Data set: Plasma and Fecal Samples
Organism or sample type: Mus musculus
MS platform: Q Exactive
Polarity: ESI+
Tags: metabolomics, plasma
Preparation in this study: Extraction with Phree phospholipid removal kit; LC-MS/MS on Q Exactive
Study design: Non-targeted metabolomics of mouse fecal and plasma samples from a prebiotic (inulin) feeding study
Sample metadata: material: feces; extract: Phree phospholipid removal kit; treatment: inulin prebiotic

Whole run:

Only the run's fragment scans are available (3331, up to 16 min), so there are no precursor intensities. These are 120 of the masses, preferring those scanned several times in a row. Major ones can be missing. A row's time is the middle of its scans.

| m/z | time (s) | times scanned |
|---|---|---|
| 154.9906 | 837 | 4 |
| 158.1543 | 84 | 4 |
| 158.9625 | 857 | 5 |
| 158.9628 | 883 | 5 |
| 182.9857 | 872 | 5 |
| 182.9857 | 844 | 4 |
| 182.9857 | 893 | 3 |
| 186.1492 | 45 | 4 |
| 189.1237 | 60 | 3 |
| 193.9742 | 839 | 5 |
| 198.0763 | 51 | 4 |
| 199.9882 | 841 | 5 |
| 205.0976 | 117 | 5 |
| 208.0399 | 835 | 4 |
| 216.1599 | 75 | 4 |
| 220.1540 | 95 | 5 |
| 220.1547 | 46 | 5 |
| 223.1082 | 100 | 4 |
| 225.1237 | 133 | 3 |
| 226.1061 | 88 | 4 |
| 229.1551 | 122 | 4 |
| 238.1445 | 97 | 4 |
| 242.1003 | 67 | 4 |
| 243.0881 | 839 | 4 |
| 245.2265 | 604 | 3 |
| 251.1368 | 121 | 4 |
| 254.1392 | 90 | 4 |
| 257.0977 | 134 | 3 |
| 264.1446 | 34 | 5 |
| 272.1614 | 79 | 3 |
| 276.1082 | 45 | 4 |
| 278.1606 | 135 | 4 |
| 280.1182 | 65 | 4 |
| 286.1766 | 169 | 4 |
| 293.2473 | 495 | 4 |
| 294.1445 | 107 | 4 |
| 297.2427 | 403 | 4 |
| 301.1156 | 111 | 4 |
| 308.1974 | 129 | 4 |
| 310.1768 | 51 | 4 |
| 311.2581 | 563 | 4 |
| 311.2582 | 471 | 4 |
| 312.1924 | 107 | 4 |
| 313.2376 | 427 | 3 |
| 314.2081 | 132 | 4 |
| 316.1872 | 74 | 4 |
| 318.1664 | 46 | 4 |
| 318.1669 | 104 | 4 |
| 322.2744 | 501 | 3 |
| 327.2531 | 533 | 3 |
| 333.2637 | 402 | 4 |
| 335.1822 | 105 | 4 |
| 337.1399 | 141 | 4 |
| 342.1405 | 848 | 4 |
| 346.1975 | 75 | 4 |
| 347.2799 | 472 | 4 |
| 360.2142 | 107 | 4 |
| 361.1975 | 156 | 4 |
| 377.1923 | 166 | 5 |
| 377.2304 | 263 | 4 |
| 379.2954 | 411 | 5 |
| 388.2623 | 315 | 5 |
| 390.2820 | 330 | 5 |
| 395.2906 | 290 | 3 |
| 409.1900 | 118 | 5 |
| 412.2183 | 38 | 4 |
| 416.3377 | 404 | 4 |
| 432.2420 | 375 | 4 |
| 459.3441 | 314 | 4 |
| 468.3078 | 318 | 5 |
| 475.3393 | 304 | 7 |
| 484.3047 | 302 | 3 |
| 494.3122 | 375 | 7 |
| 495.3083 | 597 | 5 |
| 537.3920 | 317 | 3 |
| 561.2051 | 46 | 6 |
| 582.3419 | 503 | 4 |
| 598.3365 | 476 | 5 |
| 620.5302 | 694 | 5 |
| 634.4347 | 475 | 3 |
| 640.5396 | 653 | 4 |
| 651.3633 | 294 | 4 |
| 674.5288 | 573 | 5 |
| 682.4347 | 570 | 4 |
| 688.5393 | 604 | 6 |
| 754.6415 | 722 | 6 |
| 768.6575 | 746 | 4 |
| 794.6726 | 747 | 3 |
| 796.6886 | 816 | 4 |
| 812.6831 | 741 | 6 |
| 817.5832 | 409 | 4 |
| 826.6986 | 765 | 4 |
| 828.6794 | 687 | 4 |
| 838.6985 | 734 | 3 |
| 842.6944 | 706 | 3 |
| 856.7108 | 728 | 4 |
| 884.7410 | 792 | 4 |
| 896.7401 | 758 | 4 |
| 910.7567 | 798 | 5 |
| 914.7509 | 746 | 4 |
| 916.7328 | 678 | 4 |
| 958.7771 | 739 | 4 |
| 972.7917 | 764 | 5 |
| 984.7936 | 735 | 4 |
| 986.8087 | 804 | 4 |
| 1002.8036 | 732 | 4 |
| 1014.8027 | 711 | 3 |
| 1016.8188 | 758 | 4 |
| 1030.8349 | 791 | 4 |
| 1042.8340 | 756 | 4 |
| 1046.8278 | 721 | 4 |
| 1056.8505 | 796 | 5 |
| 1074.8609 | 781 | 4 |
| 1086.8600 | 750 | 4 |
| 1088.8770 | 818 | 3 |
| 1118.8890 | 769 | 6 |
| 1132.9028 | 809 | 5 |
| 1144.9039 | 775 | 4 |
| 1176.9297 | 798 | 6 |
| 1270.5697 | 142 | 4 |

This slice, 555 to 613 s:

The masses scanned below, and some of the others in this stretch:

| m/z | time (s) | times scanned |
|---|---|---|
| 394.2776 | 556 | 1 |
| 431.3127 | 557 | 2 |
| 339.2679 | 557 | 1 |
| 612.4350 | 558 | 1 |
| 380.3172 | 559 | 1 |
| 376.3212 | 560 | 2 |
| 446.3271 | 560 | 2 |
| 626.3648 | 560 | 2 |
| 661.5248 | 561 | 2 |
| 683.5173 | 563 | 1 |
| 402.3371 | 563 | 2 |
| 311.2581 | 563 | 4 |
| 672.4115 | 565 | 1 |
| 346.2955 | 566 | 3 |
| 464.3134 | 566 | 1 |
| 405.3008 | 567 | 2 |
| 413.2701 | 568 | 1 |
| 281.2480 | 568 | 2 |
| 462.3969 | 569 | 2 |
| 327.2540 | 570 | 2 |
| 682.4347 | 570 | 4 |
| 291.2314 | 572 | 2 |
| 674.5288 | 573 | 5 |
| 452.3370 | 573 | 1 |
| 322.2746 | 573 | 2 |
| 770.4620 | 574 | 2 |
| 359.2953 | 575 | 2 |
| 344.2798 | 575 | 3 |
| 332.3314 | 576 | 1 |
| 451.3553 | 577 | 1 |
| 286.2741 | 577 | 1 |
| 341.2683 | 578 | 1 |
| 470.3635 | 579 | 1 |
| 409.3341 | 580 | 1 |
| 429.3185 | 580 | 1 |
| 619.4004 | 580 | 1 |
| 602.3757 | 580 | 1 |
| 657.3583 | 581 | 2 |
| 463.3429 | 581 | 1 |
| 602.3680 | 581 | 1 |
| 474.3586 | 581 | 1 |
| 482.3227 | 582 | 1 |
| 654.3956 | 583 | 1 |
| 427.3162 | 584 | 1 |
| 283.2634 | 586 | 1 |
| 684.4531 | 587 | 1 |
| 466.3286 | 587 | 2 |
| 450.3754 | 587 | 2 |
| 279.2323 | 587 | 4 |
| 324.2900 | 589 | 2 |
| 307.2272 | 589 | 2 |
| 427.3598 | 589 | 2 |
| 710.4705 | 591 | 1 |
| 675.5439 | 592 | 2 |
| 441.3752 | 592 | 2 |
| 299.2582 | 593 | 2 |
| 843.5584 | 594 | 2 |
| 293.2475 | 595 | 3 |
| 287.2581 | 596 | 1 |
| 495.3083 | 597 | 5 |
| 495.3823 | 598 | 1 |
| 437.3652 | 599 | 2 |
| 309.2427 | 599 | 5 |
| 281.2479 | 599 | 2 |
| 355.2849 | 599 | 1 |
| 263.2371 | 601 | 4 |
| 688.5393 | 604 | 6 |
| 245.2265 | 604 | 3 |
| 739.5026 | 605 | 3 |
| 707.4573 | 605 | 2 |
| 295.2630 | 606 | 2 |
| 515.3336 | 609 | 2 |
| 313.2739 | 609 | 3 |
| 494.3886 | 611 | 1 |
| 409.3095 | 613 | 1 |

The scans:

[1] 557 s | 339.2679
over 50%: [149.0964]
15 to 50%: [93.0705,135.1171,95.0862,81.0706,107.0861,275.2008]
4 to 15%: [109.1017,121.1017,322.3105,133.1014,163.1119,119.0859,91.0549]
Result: Tentative composition C24H35O+. Another ion of the same compound would help confirm this.
Peaks:
- 81.0706 C6H9+
- 91.0549 C7H7+
- 93.0705 C7H9+
- 95.0862 C7H11+
- 107.0861 C8H11+
- 109.1017 C8H13+
- 119.0859 C9H11+
- 121.1017 C9H13+
- 133.1014 C10H13+
- 135.1171 C10H15+
- 149.0964 C10H13O+
- 163.1119 C11H15O+

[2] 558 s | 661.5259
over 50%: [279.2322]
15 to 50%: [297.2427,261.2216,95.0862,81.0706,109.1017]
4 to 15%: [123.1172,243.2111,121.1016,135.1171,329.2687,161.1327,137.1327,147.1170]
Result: Tentative formulas, best first: C37H73O9+, score 0.83. If right, neutral C37H72O9, [M+H]+. Assuming C37H73O9+: assigned product ions: 329.2687 C19H37O4+, 297.2427 C18H33O3+, 279.2322 C18H31O2+, 261.2216 C18H29O+, 243.2111 C18H27+, 161.1327 C12H17+, 147.1170 C11H15+, 137.1327 C10H17+, 135.1171 C10H15+, 123.1172 C9H15+, 121.1016 C9H13+, 109.1017 C8H13+, 95.0862 C7H11+, 81.0706 C6H9+. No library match.

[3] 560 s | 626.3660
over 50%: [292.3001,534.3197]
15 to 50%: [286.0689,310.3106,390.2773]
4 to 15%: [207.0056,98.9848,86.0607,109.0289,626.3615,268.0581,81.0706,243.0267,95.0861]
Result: Tentative composition C29H57NO11P+.
Peaks:
- 81.0706 C6H9+
- 86.0607 C4H8NO+
- 95.0861 C7H11+
- 98.9848 H4O4P+
- 109.0289 C6H5O2+
- 207.0056 C6H8O6P+
- 243.0267 C6H12O8P+
- 268.0581 C8H15NO7P+
- 286.0689 C8H17NO8P+
- 292.3001 C20H38N+
- 310.3106 C20H40NO+
- 390.2773 C20H41NO4P+
- 534.3197 C26H49NO8P+ loss of C3H8O3
- 626.3615 C29H57NO11P+ (precursor)

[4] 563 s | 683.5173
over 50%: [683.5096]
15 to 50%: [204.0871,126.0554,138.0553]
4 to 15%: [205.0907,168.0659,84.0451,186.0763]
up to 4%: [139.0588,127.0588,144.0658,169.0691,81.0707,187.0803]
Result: Low-mass fragments fit 144.0658 C6H10NO3+, 126.0554 C6H8NO2+, 84.0451 C4H6NO+, 81.0707 C6H9+. Often a marker: 84.0451 (glutamate or glutamine fragment); isomers are possible. Formula: undetermined. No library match.

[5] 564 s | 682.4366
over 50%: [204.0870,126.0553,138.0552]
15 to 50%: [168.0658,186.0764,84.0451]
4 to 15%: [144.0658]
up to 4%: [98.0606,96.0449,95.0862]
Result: Tentative composition C33H64NO13+. This scan alone may not settle the call.
Peaks:
- 168.0658 C8H10NO3+
- 186.0764 C8H12NO4+
- 204.0870 C8H14NO5+

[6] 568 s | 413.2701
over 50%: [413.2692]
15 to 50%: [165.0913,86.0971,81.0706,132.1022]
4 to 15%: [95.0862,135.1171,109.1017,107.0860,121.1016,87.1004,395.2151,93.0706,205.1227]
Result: Low-mass fragments fit 135.1171 C10H15+, 132.1022 C6H14NO2+, 121.1016 C9H13+, 109.1017 C8H13+, 107.0860 C8H11+, 95.0862 C7H11+, 93.0706 C7H9+, 86.0971 C5H12N+, 81.0706 C6H9+. Often a marker: 86.0971 (leucine or isoleucine immonium); isomers are possible. Formula: undetermined. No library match.

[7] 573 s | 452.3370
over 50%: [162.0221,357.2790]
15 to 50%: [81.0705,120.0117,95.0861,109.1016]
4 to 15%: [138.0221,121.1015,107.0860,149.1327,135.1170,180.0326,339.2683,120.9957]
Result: Ion C26H46NO5+, likely [M+NH4]+ of C26H42O5; structure open. Likely class: Steroids and steroid derivatives. This scan alone may not settle the call.
Peaks:
- 81.0705 C6H9+
- 95.0861 C7H11+
- 107.0860 C8H11+
- 109.1016 C8H13+
- 121.1015 C9H13+
- 135.1170 C10H15+
- 149.1327 C11H17+
- 339.2683 C24H35O+
- 357.2790 C24H37O2+
Candidates for C26H42O5 [M+NH4]+, with the chance of each:
- CC(=O)OC1CC2CC(O)CCC2(C)C2CCC3(C)C(C(C)CCC(=O)O)CCC3C12 0.14
- CC(=O)OC1CC2C(CCC3CC(O)CCC32C)C2CCC(C(C)CCC(=O)O)C12C 0.09
- not listed 0.77

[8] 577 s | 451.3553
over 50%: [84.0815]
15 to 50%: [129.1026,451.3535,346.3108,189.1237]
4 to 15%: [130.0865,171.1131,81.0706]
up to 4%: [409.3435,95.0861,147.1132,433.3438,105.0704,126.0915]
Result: Level 3: related to FA 18:2 amide of lysine, with +C2H2O (+42.0106 Da). Likely C26H46N2O4, observed as [M+H]+. The scaffold is a hypothesis.
Peaks:
- 81.0706 C6H9+
- 84.0815 C5H10N+
- 95.0861 C7H11+
- 105.0704 C8H9+
- 126.0915 C7H12NO+
- 129.1026 C6H13N2O+
- 130.0865 C6H12NO2+
- 147.1132 C6H15N2O2+
- 171.1131 C8H15N2O2+
- 189.1237 C8H17N2O3+
- 346.3108 C23H40NO+
- 409.3435 C24H45N2O3+ loss of C2H2O
- 433.3438 C26H45N2O3+ loss of H2O
- 451.3535 C26H47N2O4+ (precursor)

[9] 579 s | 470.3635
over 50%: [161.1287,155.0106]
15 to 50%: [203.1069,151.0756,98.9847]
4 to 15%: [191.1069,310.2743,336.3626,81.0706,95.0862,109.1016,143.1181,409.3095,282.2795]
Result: Composition C30H48NO3+; not identified further. Some main peaks are unassigned, so the spectrum may be mixed.

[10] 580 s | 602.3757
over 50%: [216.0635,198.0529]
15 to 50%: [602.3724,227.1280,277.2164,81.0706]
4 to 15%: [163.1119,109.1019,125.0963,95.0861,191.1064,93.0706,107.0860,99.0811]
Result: Low-mass fragments fit 109.1019 C8H13+, 107.0860 C8H11+, 99.0811 C6H11O+, 95.0861 C7H11+, 93.0706 C7H9+, 81.0706 C6H9+. Formula: undetermined. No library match.

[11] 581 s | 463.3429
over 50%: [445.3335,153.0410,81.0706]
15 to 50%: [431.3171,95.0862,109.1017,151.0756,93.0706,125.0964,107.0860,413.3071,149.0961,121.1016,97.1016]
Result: Precursor loses H2O to 445.3335, CH4O to 431.3171. Low-mass fragments fit 121.1016 C9H13+, 109.1017 C8H13+, 107.0860 C8H11+, 97.1016 C7H13+, 95.0862 C7H11+, 93.0706 C7H9+, 81.0706 C6H9+. Formula: undetermined. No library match.

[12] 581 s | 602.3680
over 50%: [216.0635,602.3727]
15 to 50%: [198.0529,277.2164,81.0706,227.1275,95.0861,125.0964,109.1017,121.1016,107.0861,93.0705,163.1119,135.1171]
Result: Tentative formulas, best first: C34H52NO8+, score 0.59. Assuming C34H52NO8+: assigned ions: 277.2164 C18H29O2+, 227.1275 C12H19O4+, 163.1119 C11H15O+, 135.1171 C10H15+, 125.0964 C8H13O+, 121.1016 C9H13+, 109.1017 C8H13+, 107.0861 C8H11+, 95.0861 C7H11+, 93.0705 C7H9+, 81.0706 C6H9+. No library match.

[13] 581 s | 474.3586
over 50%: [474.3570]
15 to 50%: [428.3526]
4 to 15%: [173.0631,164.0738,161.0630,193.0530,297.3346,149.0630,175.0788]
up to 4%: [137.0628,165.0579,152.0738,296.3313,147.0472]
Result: Tentative composition C29H48NO4+. This spectrum alone may not be enough to confirm it.

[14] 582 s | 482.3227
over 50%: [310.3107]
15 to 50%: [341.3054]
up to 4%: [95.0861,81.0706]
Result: [M+H]+ of C23H48NO7P; a weak lead is GP-NAE 18:0, CCCCCCCCCCCCCCCCCC(=O)NCCOP(=O)(O)OCC(O)CO or something close to it. Likely class: Glycerophospholipids.
Peaks:
- 310.3107 C20H40NO+
- 341.3054 C21H41O3+

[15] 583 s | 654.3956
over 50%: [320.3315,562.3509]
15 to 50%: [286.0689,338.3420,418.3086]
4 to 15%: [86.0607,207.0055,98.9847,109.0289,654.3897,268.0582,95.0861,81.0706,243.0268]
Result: Low-mass fragments fit 109.0289 C6H5O2+, 95.0861 C7H11+, 86.0607 C4H8NO+, 81.0706 C6H9+. Tentative formulas, best first: C31H61NO11P+, score 0.33; C29H62NNaO11P+, score 0.09. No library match.

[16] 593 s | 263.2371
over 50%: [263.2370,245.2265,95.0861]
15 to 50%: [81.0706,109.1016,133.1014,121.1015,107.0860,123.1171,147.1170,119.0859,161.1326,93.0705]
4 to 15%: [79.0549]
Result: Composition C18H31O+; not identified further. Likely class: Fatty Acyls.
Peaks:
- 79.0549 C6H7+
- 81.0706 C6H9+
- 93.0705 C7H9+
- 95.0861 C7H11+
- 107.0860 C8H11+
- 109.1016 C8H13+
- 119.0859 C9H11+
- 121.1015 C9H13+
- 123.1171 C9H15+
- 133.1014 C10H13+
- 147.1170 C11H15+
- 161.1326 C12H17+
- 245.2265 C18H29+ loss of H2O
- 263.2370 C18H31O+ (precursor)

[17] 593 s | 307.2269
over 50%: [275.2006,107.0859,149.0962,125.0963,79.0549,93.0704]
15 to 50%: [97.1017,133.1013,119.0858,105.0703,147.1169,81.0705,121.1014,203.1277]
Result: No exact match. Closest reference: FA 18:2;O3 ([M+H-2H2O]+ 293.2111), shifted by +14.0157 (+CH2). Ion formula C19H31O3+. Probably one more CH2 (methylated form or homolog); the site is not known. Treat the relationship as a lead only.
Peaks:
- 79.0549 C6H7+
- 81.0705 C6H9+
- 93.0704 C7H9+
- 97.1017 C7H13+
- 105.0703 C8H9+
- 107.0859 C8H11+
- 119.0858 C9H11+
- 121.1014 C9H13+
- 125.0963 C8H13O+
- 133.1013 C10H13+
- 147.1169 C11H15+
- 149.0962 C10H13O+
- 275.2006 C18H27O2+ loss of CH4O

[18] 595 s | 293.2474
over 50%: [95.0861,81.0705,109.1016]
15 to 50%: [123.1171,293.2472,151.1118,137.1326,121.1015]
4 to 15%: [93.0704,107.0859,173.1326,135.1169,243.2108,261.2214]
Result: Ion C19H33O2+, likely [M+H]+ of C19H32O2; structure open. Likely class: Fatty Acyls.
Peaks:
- 81.0705 C6H9+
- 93.0704 C7H9+
- 95.0861 C7H11+
- 107.0859 C8H11+
- 109.1016 C8H13+
- 121.1015 C9H13+
- 123.1171 C9H15+
- 135.1169 C10H15+
- 137.1326 C10H17+
- 151.1118 C10H15O+
- 243.2108 C18H27+
- 261.2214 C18H29O+ loss of CH4O
- 293.2472 C19H33O2+ (precursor)

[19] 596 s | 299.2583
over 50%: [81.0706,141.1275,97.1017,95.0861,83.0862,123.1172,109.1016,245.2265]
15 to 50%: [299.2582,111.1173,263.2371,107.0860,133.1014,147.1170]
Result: Composition C18H35O3+; not identified further.
Peaks:
- 81.0706 C6H9+
- 83.0862 C6H11+
- 95.0861 C7H11+
- 97.1017 C7H13+
- 107.0860 C8H11+
- 109.1016 C8H13+
- 111.1173 C8H15+
- 123.1172 C9H15+
- 133.1014 C10H13+
- 141.1275 C9H17O+
- 147.1170 C11H15+
- 245.2265 C18H29+ loss of 3 H2O
- 263.2371 C18H31O+ loss of 2 H2O
- 299.2582 C18H35O3+ (precursor)

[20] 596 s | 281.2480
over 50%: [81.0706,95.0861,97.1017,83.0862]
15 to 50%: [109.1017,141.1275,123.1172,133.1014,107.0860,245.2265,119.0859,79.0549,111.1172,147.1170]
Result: Composition C18H33O2+; not identified further. Likely class: Fatty Acyls.
Peaks:
- 79.0549 C6H7+
- 81.0706 C6H9+
- 83.0862 C6H11+
- 95.0861 C7H11+
- 97.1017 C7H13+
- 107.0860 C8H11+
- 109.1017 C8H13+
- 111.1172 C8H15+
- 119.0859 C9H11+
- 123.1172 C9H15+
- 133.1014 C10H13+
- 141.1275 C9H17O+
- 147.1170 C11H15+
- 245.2265 C18H29+ loss of 2 H2O

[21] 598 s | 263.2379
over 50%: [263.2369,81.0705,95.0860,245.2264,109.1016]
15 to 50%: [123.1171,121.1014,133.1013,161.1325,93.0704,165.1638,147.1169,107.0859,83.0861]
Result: Composition C18H31O+; not identified further. Likely class: Fatty Acyls.
Peaks:
- 81.0705 C6H9+
- 83.0861 C6H11+
- 93.0704 C7H9+
- 95.0860 C7H11+
- 107.0859 C8H11+
- 109.1016 C8H13+
- 121.1014 C9H13+
- 123.1171 C9H15+
- 133.1013 C10H13+
- 147.1169 C11H15+
- 161.1325 C12H17+
- 165.1638 C12H21+ loss of C6H10O
- 245.2264 C18H29+ loss of H2O
- 263.2369 C18H31O+ (precursor)

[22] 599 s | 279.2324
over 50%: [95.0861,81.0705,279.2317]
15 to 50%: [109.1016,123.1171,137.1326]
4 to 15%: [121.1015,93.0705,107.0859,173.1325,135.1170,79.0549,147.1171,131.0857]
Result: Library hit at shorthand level: FA 18:3 | C18H30O2 | [M+H]+. The chain is known only by its carbons and double bonds.
Peaks:
- 79.0549 C6H7+
- 81.0705 C6H9+
- 93.0705 C7H9+
- 95.0861 C7H11+
- 107.0859 C8H11+
- 109.1016 C8H13+
- 121.1015 C9H13+
- 123.1171 C9H15+
- 131.0857 C10H11+
- 135.1170 C10H15+
- 137.1326 C10H17+
- 147.1171 C11H15+
- 279.2317 C18H31O2+ (precursor)

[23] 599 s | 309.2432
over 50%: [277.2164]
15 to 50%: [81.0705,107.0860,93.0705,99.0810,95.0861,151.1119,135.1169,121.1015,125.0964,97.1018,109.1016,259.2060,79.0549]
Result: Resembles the [M+H]+ spectrum of FA 18:3;O (m/z 295.2268); the precursor differs by +CH2. Ion C19H33O3+, neutral C19H32O3. Treat the relationship as a lead only.
Peaks:
- 79.0549 C6H7+
- 81.0705 C6H9+
- 93.0705 C7H9+
- 95.0861 C7H11+
- 97.1018 C7H13+
- 99.0810 C6H11O+
- 107.0860 C8H11+
- 109.1016 C8H13+
- 121.1015 C9H13+
- 125.0964 C8H13O+
- 135.1169 C10H15+
- 151.1119 C10H15O+
- 277.2164 C18H29O2+ loss of CH4O

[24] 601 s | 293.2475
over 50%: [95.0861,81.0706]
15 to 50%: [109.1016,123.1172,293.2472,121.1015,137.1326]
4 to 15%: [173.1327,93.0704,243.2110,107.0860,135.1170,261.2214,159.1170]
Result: Ion C19H33O2+, likely [M+H]+ of C19H32O2; structure open.
Peaks:
- 81.0706 C6H9+
- 93.0704 C7H9+
- 95.0861 C7H11+
- 107.0860 C8H11+
- 109.1016 C8H13+
- 121.1015 C9H13+
- 123.1172 C9H15+
- 135.1170 C10H15+
- 137.1326 C10H17+
- 159.1170 C12H15+
- 243.2110 C18H27+
- 261.2214 C18H29O+ loss of CH4O
- 293.2472 C19H33O2+ (precursor)

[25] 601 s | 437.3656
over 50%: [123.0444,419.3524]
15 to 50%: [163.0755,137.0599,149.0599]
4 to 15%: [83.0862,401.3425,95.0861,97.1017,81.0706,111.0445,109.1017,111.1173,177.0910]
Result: Ion C27H49O4+, likely [M+H]+ of C27H48O4; structure open. Likely class: Fatty Acyls.
Peaks:
- 81.0706 C6H9+
- 83.0862 C6H11+
- 95.0861 C7H11+
- 97.1017 C7H13+
- 109.1017 C8H13+
- 111.0445 C6H7O2+
- 111.1173 C8H15+
- 123.0444 C7H7O2+
- 137.0599 C8H9O2+
- 149.0599 C9H9O2+
- 163.0755 C10H11O2+
- 177.0910 C11H13O2+
- 401.3425 C27H45O2+ loss of 2 H2O
- 419.3524 C27H47O3+ loss of H2O
Candidates for C27H48O4 [M+H]+, with the chance of each:
- OCCCCCCCCCCCCCCCCCCCC(O)Cc1cc(O)cc(O)c1 (in silico) 0.07
- CCCCCCC(O)C(O)CCCCCCCCCCCCCc1cc(O)cc(O)c1 (in silico) 0.06
- not listed 0.87

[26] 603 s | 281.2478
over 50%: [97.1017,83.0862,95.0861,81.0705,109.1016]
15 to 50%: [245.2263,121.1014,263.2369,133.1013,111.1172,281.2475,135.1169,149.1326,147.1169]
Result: Composition C18H33O2+; not identified further. Likely class: Fatty Acyls.
Peaks:
- 81.0705 C6H9+
- 83.0862 C6H11+
- 95.0861 C7H11+
- 97.1017 C7H13+
- 109.1016 C8H13+
- 111.1172 C8H15+
- 121.1014 C9H13+
- 133.1013 C10H13+
- 135.1169 C10H15+
- 147.1169 C11H15+
- 149.1326 C11H17+
- 245.2263 C18H29+ loss of 2 H2O
- 263.2369 C18H31O+ loss of H2O
- 281.2475 C18H33O2+ (precursor)

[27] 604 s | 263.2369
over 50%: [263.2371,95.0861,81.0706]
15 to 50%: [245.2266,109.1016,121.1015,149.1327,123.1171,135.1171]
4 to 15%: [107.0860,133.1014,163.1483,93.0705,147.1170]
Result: Composition C18H31O+; not identified further. May be an in-source fragment.
Peaks:
- 81.0706 C6H9+
- 93.0705 C7H9+
- 95.0861 C7H11+
- 107.0860 C8H11+
- 109.1016 C8H13+
- 121.1015 C9H13+
- 123.1171 C9H15+
- 133.1014 C10H13+
- 135.1171 C10H15+
- 147.1170 C11H15+
- 149.1327 C11H17+
- 163.1483 C12H19+
- 245.2266 C18H29+ loss of H2O
- 263.2371 C18H31O+ (precursor)

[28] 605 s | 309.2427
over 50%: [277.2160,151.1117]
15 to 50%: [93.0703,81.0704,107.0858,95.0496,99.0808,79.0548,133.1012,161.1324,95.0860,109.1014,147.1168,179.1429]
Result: Composition C19H33O3+; not identified further. Likely class: Fatty Acyls.
Peaks:
- 79.0548 C6H7+
- 81.0704 C6H9+
- 93.0703 C7H9+
- 95.0496 C6H7O+
- 95.0860 C7H11+
- 99.0808 C6H11O+
- 107.0858 C8H11+
- 109.1014 C8H13+
- 133.1012 C10H13+
- 147.1168 C11H15+
- 151.1117 C10H15O+
- 161.1324 C12H17+
- 179.1429 C12H19O+
- 277.2160 C18H29O2+ loss of CH4O

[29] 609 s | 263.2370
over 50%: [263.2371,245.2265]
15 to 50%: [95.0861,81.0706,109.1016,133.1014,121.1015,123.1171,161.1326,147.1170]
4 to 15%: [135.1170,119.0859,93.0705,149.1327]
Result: Composition C18H31O+; not identified further. Likely class: Fatty Acyls. May be an in-source fragment.
Peaks:
- 81.0706 C6H9+
- 93.0705 C7H9+
- 95.0861 C7H11+
- 109.1016 C8H13+
- 119.0859 C9H11+
- 121.1015 C9H13+
- 123.1171 C9H15+
- 133.1014 C10H13+
- 135.1170 C10H15+
- 147.1170 C11H15+
- 149.1327 C11H17+
- 161.1326 C12H17+
- 245.2265 C18H29+ loss of H2O
- 263.2371 C18H31O+ (precursor)

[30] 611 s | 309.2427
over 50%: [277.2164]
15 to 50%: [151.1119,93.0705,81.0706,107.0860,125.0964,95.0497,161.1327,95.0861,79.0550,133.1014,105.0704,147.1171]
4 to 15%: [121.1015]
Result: Composition C19H33O3+; not identified further. Likely class: Fatty Acyls.
Peaks:
- 79.0550 C6H7+
- 81.0706 C6H9+
- 93.0705 C7H9+
- 95.0497 C6H7O+
- 95.0861 C7H11+
- 105.0704 C8H9+
- 107.0860 C8H11+
- 121.1015 C9H13+
- 125.0964 C8H13O+
- 133.1014 C10H13+
- 147.1171 C11H15+
- 151.1119 C10H15O+
- 161.1327 C12H17+
- 277.2164 C18H29O2+ loss of CH4O

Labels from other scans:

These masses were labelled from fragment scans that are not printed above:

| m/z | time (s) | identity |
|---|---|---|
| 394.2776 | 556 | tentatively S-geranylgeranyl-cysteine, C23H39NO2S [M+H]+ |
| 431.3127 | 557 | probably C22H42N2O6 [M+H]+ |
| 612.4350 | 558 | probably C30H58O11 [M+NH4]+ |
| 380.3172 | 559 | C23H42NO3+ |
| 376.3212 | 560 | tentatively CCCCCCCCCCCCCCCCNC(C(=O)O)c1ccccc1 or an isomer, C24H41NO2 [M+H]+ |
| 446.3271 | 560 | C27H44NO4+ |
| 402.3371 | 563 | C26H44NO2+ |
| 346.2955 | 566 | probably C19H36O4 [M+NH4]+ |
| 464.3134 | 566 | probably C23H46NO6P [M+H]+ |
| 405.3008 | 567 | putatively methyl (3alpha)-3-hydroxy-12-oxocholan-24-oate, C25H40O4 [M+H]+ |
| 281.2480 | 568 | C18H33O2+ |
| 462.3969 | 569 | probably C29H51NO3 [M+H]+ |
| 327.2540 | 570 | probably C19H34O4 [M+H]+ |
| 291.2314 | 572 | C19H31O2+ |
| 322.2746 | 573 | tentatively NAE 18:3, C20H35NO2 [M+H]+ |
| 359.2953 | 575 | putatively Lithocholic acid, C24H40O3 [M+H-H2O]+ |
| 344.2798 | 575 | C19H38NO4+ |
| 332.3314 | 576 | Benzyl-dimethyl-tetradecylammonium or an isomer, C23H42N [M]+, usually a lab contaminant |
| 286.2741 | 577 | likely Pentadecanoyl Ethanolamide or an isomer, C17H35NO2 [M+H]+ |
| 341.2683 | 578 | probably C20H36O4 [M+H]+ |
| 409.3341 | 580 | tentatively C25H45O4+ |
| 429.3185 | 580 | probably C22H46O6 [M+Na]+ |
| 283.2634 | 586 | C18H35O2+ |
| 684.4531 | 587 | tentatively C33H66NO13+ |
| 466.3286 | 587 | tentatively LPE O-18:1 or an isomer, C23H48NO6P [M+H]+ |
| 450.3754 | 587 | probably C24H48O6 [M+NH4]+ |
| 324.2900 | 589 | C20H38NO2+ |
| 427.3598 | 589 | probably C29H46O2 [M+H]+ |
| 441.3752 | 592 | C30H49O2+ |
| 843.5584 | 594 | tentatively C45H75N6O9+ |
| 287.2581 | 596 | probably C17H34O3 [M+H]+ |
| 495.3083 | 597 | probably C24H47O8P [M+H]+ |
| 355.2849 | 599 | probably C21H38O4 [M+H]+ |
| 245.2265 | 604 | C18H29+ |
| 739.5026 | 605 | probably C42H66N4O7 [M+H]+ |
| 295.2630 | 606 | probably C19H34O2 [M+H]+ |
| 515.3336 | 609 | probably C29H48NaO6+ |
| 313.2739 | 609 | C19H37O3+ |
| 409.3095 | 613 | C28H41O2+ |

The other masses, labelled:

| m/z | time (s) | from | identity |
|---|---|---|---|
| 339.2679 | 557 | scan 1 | tentatively C24H35O+ |
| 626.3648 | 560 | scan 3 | tentatively C29H57NO11P+ |
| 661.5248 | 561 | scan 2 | not assigned |
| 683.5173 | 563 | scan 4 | not assigned |
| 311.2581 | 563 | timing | probably [M+H-H2O]+ of the molecule that gives 346.2955 (C19H36O4) |
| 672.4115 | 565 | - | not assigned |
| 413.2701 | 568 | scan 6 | not assigned |
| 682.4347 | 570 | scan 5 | tentatively C33H64NO13+ |
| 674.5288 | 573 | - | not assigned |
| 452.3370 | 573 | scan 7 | probably C26H42O5 [M+NH4]+ |
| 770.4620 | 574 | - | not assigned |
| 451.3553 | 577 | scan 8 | probably C26H46N2O4 [M+H]+ |
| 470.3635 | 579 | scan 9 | probably C30H48NO3+ (the spectrum may be mixed) |
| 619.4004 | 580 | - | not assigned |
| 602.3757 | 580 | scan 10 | not assigned |
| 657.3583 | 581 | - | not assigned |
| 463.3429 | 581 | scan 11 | not assigned |
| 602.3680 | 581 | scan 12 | not assigned |
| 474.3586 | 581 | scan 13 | tentatively C29H48NO4+ |
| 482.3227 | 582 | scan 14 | tentatively GP-NAE 18:0 or an isomer, C23H48NO7P [M+H]+ |
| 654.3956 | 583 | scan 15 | not assigned |
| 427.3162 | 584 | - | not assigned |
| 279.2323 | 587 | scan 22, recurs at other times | putatively FA 18:3, C18H30O2 [M+H]+ (perhaps background, or a peak's tail) |
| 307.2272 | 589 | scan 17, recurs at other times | C19H31O3+ (perhaps background, or a peak's tail) |
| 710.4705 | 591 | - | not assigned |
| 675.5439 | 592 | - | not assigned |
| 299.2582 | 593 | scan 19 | C18H35O3+ |
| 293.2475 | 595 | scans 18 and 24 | probably C19H32O2 [M+H]+ |
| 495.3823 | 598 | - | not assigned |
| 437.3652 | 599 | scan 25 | probably C27H48O4 [M+H]+ |
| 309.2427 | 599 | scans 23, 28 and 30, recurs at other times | probably C19H32O3 [M+H]+ (perhaps background, or a peak's tail) |
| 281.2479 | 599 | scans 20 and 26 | C18H33O2+ |
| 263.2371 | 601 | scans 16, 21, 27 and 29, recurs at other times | C18H31O+ (perhaps background, or a peak's tail) |
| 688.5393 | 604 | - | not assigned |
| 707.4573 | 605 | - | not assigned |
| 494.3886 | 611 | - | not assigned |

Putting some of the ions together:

- At 566 s, 2 masses probably come from one molecule, C19H36O4: 346.2955 [M+NH4]+ and 311.2581 [M+H-H2O]+.